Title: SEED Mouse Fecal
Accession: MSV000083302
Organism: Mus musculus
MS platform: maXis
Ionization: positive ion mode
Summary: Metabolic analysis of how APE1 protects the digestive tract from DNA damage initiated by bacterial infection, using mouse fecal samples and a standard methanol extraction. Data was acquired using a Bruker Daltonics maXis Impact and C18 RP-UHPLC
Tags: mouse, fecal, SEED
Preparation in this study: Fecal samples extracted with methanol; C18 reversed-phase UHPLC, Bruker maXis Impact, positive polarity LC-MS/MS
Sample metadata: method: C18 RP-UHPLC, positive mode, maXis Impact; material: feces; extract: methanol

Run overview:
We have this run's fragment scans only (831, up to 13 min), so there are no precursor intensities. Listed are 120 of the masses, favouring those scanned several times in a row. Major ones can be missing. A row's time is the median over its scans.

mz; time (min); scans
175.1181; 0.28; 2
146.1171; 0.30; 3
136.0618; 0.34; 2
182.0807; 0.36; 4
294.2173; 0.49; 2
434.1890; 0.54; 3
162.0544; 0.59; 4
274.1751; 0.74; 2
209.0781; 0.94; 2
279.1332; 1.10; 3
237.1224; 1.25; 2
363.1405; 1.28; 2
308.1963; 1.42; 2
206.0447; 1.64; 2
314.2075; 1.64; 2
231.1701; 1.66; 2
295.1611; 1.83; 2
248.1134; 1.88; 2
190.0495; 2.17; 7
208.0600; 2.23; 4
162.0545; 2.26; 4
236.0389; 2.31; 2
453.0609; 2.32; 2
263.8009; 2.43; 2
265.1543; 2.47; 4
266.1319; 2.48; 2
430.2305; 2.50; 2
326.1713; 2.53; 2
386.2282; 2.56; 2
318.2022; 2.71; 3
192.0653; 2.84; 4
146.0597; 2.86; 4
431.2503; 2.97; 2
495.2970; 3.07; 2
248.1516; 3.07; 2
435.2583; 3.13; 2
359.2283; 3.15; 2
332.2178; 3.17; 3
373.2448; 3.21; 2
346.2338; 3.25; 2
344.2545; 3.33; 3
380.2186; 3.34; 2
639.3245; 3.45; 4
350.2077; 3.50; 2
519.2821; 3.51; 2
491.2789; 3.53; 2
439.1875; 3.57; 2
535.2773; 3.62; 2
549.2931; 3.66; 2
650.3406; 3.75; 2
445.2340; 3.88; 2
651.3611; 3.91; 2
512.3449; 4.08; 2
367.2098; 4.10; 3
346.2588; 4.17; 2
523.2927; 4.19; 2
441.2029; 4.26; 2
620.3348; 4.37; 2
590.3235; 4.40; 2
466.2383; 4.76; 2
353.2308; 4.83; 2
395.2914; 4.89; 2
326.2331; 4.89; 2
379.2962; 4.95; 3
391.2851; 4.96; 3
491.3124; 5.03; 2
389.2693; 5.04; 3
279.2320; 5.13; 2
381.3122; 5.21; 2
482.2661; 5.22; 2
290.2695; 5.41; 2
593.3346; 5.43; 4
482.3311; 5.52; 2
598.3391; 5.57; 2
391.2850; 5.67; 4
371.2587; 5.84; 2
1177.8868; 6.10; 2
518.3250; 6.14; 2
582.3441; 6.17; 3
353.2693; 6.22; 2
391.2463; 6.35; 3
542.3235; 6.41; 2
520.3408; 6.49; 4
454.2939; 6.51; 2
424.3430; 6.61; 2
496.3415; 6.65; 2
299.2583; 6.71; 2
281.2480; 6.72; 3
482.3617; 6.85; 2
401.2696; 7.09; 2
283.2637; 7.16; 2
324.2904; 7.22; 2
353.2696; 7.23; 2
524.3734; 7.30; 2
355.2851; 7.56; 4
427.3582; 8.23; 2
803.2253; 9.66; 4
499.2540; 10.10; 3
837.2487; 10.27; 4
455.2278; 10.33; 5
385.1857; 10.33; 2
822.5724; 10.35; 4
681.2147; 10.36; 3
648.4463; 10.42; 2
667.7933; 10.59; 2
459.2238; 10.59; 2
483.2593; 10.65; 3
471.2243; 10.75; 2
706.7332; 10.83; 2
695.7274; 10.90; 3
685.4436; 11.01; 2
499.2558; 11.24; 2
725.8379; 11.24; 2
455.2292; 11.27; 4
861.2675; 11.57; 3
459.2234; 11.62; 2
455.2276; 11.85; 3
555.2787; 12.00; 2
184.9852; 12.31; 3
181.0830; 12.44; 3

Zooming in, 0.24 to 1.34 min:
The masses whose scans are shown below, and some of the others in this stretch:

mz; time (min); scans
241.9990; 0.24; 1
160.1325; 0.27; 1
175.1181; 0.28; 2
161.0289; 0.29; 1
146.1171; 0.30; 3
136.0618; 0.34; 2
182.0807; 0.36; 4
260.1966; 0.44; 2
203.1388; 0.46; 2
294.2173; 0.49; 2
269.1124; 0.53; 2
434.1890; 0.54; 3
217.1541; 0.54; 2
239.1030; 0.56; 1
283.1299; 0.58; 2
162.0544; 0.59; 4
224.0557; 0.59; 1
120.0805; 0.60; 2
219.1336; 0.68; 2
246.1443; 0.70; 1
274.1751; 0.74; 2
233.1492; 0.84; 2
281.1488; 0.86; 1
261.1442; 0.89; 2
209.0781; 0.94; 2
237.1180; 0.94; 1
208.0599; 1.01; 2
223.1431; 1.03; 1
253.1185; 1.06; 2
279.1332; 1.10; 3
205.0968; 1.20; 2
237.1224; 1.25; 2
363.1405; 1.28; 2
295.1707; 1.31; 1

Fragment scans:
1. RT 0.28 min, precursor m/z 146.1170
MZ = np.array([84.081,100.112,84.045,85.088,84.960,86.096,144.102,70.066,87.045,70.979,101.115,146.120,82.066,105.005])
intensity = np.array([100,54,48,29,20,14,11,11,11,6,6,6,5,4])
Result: Ion formula C7H16NO2+; adduct and structure open. (p = 1.00). Likely class: Carboxylic acids and derivatives.
Fragment ions:
70.066 C4H8N+
84.045 C4H6NO+
84.081 C5H10N+
86.096 C5H12N+
100.112 C6H14N+

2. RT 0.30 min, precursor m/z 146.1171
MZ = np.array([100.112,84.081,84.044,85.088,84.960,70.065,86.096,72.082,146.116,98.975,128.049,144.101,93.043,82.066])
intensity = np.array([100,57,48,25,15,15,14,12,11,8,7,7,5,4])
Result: Ion formula C7H16NO2+; adduct and structure open. (p = 1.00). Likely class: Carboxylic acids and derivatives.
Fragment ions:
70.065 C4H8N+
82.066 C5H8N+
84.044 C4H6NO+
84.081 C5H10N+
86.096 C5H12N+
100.112 C6H14N+

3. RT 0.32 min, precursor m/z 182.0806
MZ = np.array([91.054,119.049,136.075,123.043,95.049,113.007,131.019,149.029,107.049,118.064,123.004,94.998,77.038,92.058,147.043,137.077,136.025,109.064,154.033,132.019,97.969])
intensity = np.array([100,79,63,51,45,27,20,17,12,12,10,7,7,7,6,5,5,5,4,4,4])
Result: Formula C9H11NO3, ion [M+H]+. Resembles Tyrosine (NC(Cc1ccc(O)cc1)C(=O)O) but not peak for peak; possibly an isomer. Class: Organic acids and derivatives > Carboxylic acids and derivatives.
Fragment ions:
77.038 C6H5+
91.054 C7H7+
95.049 C6H7O+
107.049 C7H7O+
109.064 C7H9O+
118.064 C8H8N+
119.049 C8H7O+
123.043 C7H7O2+
136.075 C8H10NO+
147.043 C9H7O2+

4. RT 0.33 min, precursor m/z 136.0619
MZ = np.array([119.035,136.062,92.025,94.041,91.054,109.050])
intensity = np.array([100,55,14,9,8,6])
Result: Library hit: Adenine; C5H5N5; [M+H]+; Nc1ncnc2[nH]cnc12. Belongs to Organoheterocyclic compounds / Imidazopyrimidines.
Fragment ions:
92.025 C4H2N3+
94.041 C4H4N3+
109.050 C4H5N4+
119.035 C5H3N4+
136.062 precursor

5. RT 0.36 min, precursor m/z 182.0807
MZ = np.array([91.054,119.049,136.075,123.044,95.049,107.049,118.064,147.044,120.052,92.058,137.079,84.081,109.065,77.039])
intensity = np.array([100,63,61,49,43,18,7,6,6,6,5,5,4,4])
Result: Level 2: Tyrosine | C9H11NO3 | [M+H]+ | NC(Cc1ccc(O)cc1)C(=O)O. Class: Organic acids and derivatives / Carboxylic acids and derivatives.
Fragment ions:
77.039 C6H5+ phenyl
91.054 C7H7+ benzyl/tropylium
95.049 C6H7O+
107.049 C7H7O+ hydroxybenzyl
109.065 C7H9O+
118.064 C8H8N+
119.049 C8H7O+
123.044 C7H7O2+
136.075 C8H10NO+ tyrosine immonium
147.044 C9H7O2+

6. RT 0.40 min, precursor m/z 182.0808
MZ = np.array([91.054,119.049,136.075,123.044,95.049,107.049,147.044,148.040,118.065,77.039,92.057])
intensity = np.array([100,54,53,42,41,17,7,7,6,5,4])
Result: Neutral formula C9H11NO3 ([M+H]+); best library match Tyrosine, SMILES NC(Cc1ccc(O)cc1)C(=O)O. (Carboxylic acids and derivatives).
Fragment ions:
77.039 C6H5+ phenyl
91.054 C7H7+ benzyl/tropylium
95.049 C6H7O+
107.049 C7H7O+ hydroxybenzyl
118.065 C8H8N+
119.049 C8H7O+
123.044 C7H7O2+
136.075 C8H10NO+ tyrosine immonium
147.044 C9H7O2+

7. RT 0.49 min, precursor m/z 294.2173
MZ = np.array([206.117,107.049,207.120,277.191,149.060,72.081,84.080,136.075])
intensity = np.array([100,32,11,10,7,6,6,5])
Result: Best ion formula, uncertain: C16H28N3O2+. (p = 0.64).
Fragment ions:
72.081 C4H10N+
84.080 C5H10N+
107.049 C7H7O+
136.075 C8H10NO+
149.060 C9H9O2+
206.117 C12H16NO2+
277.191 C16H25N2O2+

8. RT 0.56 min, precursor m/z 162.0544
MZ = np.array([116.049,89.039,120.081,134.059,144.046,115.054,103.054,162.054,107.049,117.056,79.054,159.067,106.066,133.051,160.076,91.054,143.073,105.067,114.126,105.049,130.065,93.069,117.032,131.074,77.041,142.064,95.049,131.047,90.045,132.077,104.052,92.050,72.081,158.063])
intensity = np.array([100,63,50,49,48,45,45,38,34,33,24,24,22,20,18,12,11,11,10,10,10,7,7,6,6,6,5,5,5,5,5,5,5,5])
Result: Ion formula C9H8NO2+; adduct and structure open. Possibly formed in the source. (p = 1.00).
Fragment ions:
79.054 C6H7+
89.039 C7H5+
91.054 C7H7+
92.050 C6H6N+
95.049 C6H7O+
103.054 C8H7+
107.049 C7H7O+
116.049 C8H6N+
117.056 C8H7N+•
133.051 C8H7NO+•
134.059 C8H8NO+
162.054 precursor

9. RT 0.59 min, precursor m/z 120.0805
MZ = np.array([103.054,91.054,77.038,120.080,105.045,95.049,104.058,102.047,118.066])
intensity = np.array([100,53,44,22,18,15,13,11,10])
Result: Ion formula C8H10N+; adduct and structure open. (p = 1.00).
Fragment ions:
77.038 C6H5+
91.054 C7H7+
102.047 C8H6+•
103.054 C8H7+
120.080 precursor

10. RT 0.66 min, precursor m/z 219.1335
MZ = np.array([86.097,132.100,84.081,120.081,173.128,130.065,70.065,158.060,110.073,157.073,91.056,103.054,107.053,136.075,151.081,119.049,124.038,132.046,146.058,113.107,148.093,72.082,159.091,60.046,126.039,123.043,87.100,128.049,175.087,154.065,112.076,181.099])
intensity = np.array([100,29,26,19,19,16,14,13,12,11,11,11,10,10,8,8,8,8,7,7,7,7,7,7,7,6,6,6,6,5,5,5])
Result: Ion C9H19N2O4+, likely [M+H]+ of C9H18N2O4; structure open. (p = 0.95). Likely class: Carboxylic acids and derivatives.
Fragment ions:
70.065 C4H8N+
72.082 C4H10N+
84.081 C5H10N+
86.097 C5H12N+
103.054 C8H7+
112.076 C6H10NO+
113.107 C6H13N2+
119.049 C8H7O+
120.081 C8H10N+
123.043 C7H7O2+
124.038 C6H6NO2+
130.065 C9H8N+
136.075 C8H10NO+
173.128 C8H17N2O2+
Candidates for C9H18N2O4 [M+H]+, with the chance of each:
Serylleucine, CC(C)CC(NC(=O)C(N)CO)C(=O)O, p=0.18
Ser-Ile, CCC(C)C(NC(=O)C(N)CO)C(=O)O, p=0.06
Leu-Ser, CC(C)CC(N)C(=O)NC(CO)C(=O)O, p=0.03
other, p=0.73

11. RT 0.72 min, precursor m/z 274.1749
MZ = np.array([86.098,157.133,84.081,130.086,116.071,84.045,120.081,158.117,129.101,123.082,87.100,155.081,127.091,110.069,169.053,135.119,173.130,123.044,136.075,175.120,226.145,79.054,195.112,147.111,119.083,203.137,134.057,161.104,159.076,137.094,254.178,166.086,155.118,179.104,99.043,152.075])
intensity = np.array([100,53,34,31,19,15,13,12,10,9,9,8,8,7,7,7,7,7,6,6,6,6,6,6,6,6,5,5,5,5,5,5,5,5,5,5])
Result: Best ion formula, uncertain: C12H24N3O4+. This ion alone may not settle the call. (p = 0.65).
Fragment ions:
79.054 C6H7+
84.081 C5H10N+
116.071 C5H10NO2+
120.081 C8H10N+
123.044 C7H7O2+
129.101 C6H13N2O+
130.086 C6H12NO2+
136.075 C8H10NO+
155.081 C7H11N2O2+
155.118 C8H15N2O+
157.133 C8H17N2O+
158.117 C8H16NO2+
159.076 C6H11N2O3+
166.086 C9H12NO2+
195.112 C10H15N2O2+

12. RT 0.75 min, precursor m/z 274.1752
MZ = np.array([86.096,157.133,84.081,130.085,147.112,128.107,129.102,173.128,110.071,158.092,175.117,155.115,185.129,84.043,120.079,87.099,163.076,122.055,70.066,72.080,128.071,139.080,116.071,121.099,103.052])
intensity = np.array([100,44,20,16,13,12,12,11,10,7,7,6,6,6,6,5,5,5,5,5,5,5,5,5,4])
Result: Ion C12H24N3O4+, likely [M+H]+ of C12H23N3O4; structure open. (p = 0.95). Likely class: Polypeptides.
Fragment ions:
72.080 C4H10N+
84.043 C4H6NO+
84.081 C5H10N+
86.096 C5H12N+
110.071 C5H8N3+
116.071 C5H10NO2+
128.071 C6H10NO2+
128.107 C7H14NO+
129.102 C6H13N2O+
130.085 C6H12NO2+
147.112 C6H15N2O2+
157.133 C8H17N2O+
158.092 C6H12N3O2+
163.076 C10H11O2+
173.128 C8H17N2O2+
185.129 C9H17N2O2+
Candidates for C12H23N3O4 [M+H]+, with the chance of each:
Ile-Ala-Ala, CCC(C)C(N)C(=O)NC(C)C(=O)NC(C)C(=O)O, p=0.15
Leu-Ala-Ala, CC(C)CC(N)C(=O)NC(C)C(=O)NC(C)C(=O)O, p=0.11
other, p=0.74

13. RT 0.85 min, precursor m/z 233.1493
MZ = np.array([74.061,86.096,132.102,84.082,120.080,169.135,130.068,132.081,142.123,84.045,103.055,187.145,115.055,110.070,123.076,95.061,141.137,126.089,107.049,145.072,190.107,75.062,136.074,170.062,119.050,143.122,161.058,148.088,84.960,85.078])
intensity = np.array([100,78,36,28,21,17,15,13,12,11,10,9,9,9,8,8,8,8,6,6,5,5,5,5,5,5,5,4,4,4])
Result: Ion C10H21N2O4+, likely [M+H]+ of C10H20N2O4; structure open. (p = 0.95). Likely class: Carboxylic acids and derivatives.
Fragment ions:
74.061 C3H8NO+
84.045 C4H6NO+
86.096 C5H12N+
103.055 C8H7+
107.049 C7H7O+
115.055 C9H7+
120.080 C8H10N+
123.076 C3H11N2O3+
132.081 C9H10N+
132.102 C6H14NO2+
142.123 C8H16NO+
187.145 C9H19N2O2+
190.107 C8H16NO4+
Candidates for C10H20N2O4 [M+H]+, with the chance of each:
Thr-Ile, CCC(C)C(NC(=O)C(N)C(C)O)C(=O)O, p=0.18
Threonylleucine, CC(C)CC(NC(=O)C(N)C(C)O)C(=O)O, p=0.06
other, p=0.76

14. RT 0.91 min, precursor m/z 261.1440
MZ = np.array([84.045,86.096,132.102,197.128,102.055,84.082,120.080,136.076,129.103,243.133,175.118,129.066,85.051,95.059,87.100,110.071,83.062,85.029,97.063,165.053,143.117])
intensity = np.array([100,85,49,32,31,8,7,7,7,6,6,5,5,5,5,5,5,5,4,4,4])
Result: Ion C11H21N2O5+, likely [M+H]+ of C11H20N2O5; structure open. (p = 0.98). Likely class: Carboxylic acids and derivatives.
Fragment ions:
84.045 C4H6NO+
84.082 C5H10N+
85.029 C4H5O2+
86.096 C5H12N+
102.055 C4H8NO2+
120.080 C8H10N+
129.066 C5H9N2O2+
132.102 C6H14NO2+
136.076 C8H10NO+
143.117 C7H15N2O+
197.128 C10H17N2O2+
243.133 C11H19N2O4+
Candidates for C11H20N2O5 [M+H]+, with the chance of each:
Glu-Leu, CC(C)CC(NC(=O)C(N)CCC(=O)O)C(=O)O, p=0.50
glutamylisoleucine, CCC(C)C(NC(=O)C(N)CCC(=O)O)C(=O)O, p=0.04
other, p=0.46

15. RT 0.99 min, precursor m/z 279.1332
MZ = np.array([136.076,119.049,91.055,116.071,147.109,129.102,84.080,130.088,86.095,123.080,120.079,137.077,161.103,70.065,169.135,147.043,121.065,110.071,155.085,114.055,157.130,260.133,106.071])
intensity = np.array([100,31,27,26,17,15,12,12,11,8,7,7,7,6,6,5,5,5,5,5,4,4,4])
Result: Level 3: C14H18N2O4 | [M+H]+ | tyrosyl-proline or isomer | C(=O)(O)C1CCCN1C(=O)C(N)Cc1ccc(O)cc1. Compound class: Organic acids and derivatives > Carboxylic acids and derivatives.
Fragment ions:
70.065 C4H8N+
84.080 C5H10N+
86.095 C5H12N+
91.055 C7H7+
114.055 C5H8NO2+
116.071 C5H10NO2+
119.049 C8H7O+
121.065 C8H9O+
136.076 C8H10NO+
147.043 C9H7O2+

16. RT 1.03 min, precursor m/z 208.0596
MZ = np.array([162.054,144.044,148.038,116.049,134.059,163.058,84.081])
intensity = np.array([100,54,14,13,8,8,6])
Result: Ion C10H10NO4+, likely [M+H]+ of C10H9NO4; structure open. (p = 0.98). Likely class: Indoles and derivatives.
Fragment ions:
116.049 C8H6N+
134.059 C8H8NO+
144.044 C9H6NO+
148.038 C8H6NO2+
162.054 C9H8NO2+
Candidates for C10H9NO4 [M+H]+, with the chance of each:
2-(7-hydroxy-2-oxo-1,3-dihydroindol-3-yl)acetic acid, O=C(O)CC1C(=O)Nc2c(O)cccc21, p=0.14
2-(6-hydroxy-2-oxo-1,3-dihydroindol-3-yl)acetic acid, O=C(O)CC1C(=O)Nc2cc(O)ccc21, p=0.05
2-(5-hydroxy-2-oxo-1,3-dihydroindol-3-yl)acetic acid, O=C(O)CC1C(=O)Nc2ccc(O)cc21 (in silico), p=0.03
other, p=0.78

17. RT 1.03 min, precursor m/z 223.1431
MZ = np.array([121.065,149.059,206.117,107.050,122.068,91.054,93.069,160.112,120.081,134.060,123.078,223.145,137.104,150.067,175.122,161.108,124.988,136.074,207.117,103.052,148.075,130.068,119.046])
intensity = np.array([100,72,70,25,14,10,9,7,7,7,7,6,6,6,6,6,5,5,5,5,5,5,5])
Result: Best ion formula, uncertain: C12H19N2O2+. A better scan would help confirm this. (p = 0.66).
Fragment ions:
91.054 C7H7+
107.050 C7H7O+
120.081 C8H10N+
121.065 C8H9O+
134.060 C8H8NO+
148.075 C9H10NO+
149.059 C9H9O2+
160.112 C11H14N+
206.117 C12H16NO2+
223.145 precursor

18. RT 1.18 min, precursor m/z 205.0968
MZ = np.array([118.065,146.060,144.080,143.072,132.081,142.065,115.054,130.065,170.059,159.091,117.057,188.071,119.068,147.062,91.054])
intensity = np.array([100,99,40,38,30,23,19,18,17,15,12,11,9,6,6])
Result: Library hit: Tryptophan; C11H12N2O2; [M+H]+; C(N)(Cc1c[nH]c2ccccc12)C(=O)O. No standard was run, so an isomer is possible. Compound class: Organoheterocyclic compounds > Indoles and derivatives.
Fragment ions:
91.054 C7H7+
115.054 C9H7+
117.057 C8H7N+•
118.065 C8H8N+
130.065 C9H8N+ indolylmethyl (quinolinium)
132.081 C9H10N+
142.065 C10H8N+
143.072 C10H9N+•
144.080 C10H10N+
146.060 C9H8NO+
159.091 C10H11N2+ tryptophan immonium
170.059 C11H8NO+
188.071 C11H10NO2+

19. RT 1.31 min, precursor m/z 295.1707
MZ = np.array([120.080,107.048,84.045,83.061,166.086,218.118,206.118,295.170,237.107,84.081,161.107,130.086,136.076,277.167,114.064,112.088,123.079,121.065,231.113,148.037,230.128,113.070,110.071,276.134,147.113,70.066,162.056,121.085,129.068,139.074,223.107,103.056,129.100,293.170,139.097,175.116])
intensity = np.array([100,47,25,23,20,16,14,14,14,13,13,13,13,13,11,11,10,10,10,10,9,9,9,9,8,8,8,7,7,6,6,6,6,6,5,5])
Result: By mass alone: 84.081 C5H10N+, 84.045 C4H6NO+, 83.061 C4H7N2+. Often a marker: 84.045 (glutamate or glutamine fragment); isomers are possible.

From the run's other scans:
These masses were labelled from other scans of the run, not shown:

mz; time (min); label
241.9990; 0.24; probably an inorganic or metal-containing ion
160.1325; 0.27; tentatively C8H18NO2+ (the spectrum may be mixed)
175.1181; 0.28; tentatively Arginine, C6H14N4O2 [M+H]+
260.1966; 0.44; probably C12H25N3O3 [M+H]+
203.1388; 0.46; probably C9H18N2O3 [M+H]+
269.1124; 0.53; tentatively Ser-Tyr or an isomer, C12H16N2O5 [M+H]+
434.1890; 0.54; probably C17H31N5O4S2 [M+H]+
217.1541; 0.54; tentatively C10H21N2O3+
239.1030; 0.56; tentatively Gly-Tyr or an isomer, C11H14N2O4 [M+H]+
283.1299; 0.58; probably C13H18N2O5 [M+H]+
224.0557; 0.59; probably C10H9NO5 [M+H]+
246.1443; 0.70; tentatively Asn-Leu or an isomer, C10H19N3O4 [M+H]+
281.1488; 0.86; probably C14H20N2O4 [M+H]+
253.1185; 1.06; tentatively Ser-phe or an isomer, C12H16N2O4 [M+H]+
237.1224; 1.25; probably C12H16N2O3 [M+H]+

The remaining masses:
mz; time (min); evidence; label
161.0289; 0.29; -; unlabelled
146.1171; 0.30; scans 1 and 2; C7H16NO2+
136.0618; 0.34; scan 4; putatively Adenine, C5H5N5 [M+H]+
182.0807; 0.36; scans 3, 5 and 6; putatively Tyrosine, C9H11NO3 [M+H]+
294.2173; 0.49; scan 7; tentatively C16H28N3O2+
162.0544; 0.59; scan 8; C9H8NO2+
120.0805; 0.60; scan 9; C8H10N+
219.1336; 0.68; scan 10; probably C9H18N2O4 [M+H]+
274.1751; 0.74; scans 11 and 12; probably C12H23N3O4 [M+H]+
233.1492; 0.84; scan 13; probably C10H20N2O4 [M+H]+
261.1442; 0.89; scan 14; probably C11H20N2O5 [M+H]+
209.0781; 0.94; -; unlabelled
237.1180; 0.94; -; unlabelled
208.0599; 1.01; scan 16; probably C10H9NO4 [M+H]+
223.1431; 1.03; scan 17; tentatively C12H19N2O2+
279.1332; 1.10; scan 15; tentatively tyrosyl-proline or an isomer, C14H18N2O4 [M+H]+
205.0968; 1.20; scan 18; putatively Tryptophan, C11H12N2O2 [M+H]+
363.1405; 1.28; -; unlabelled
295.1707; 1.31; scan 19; unlabelled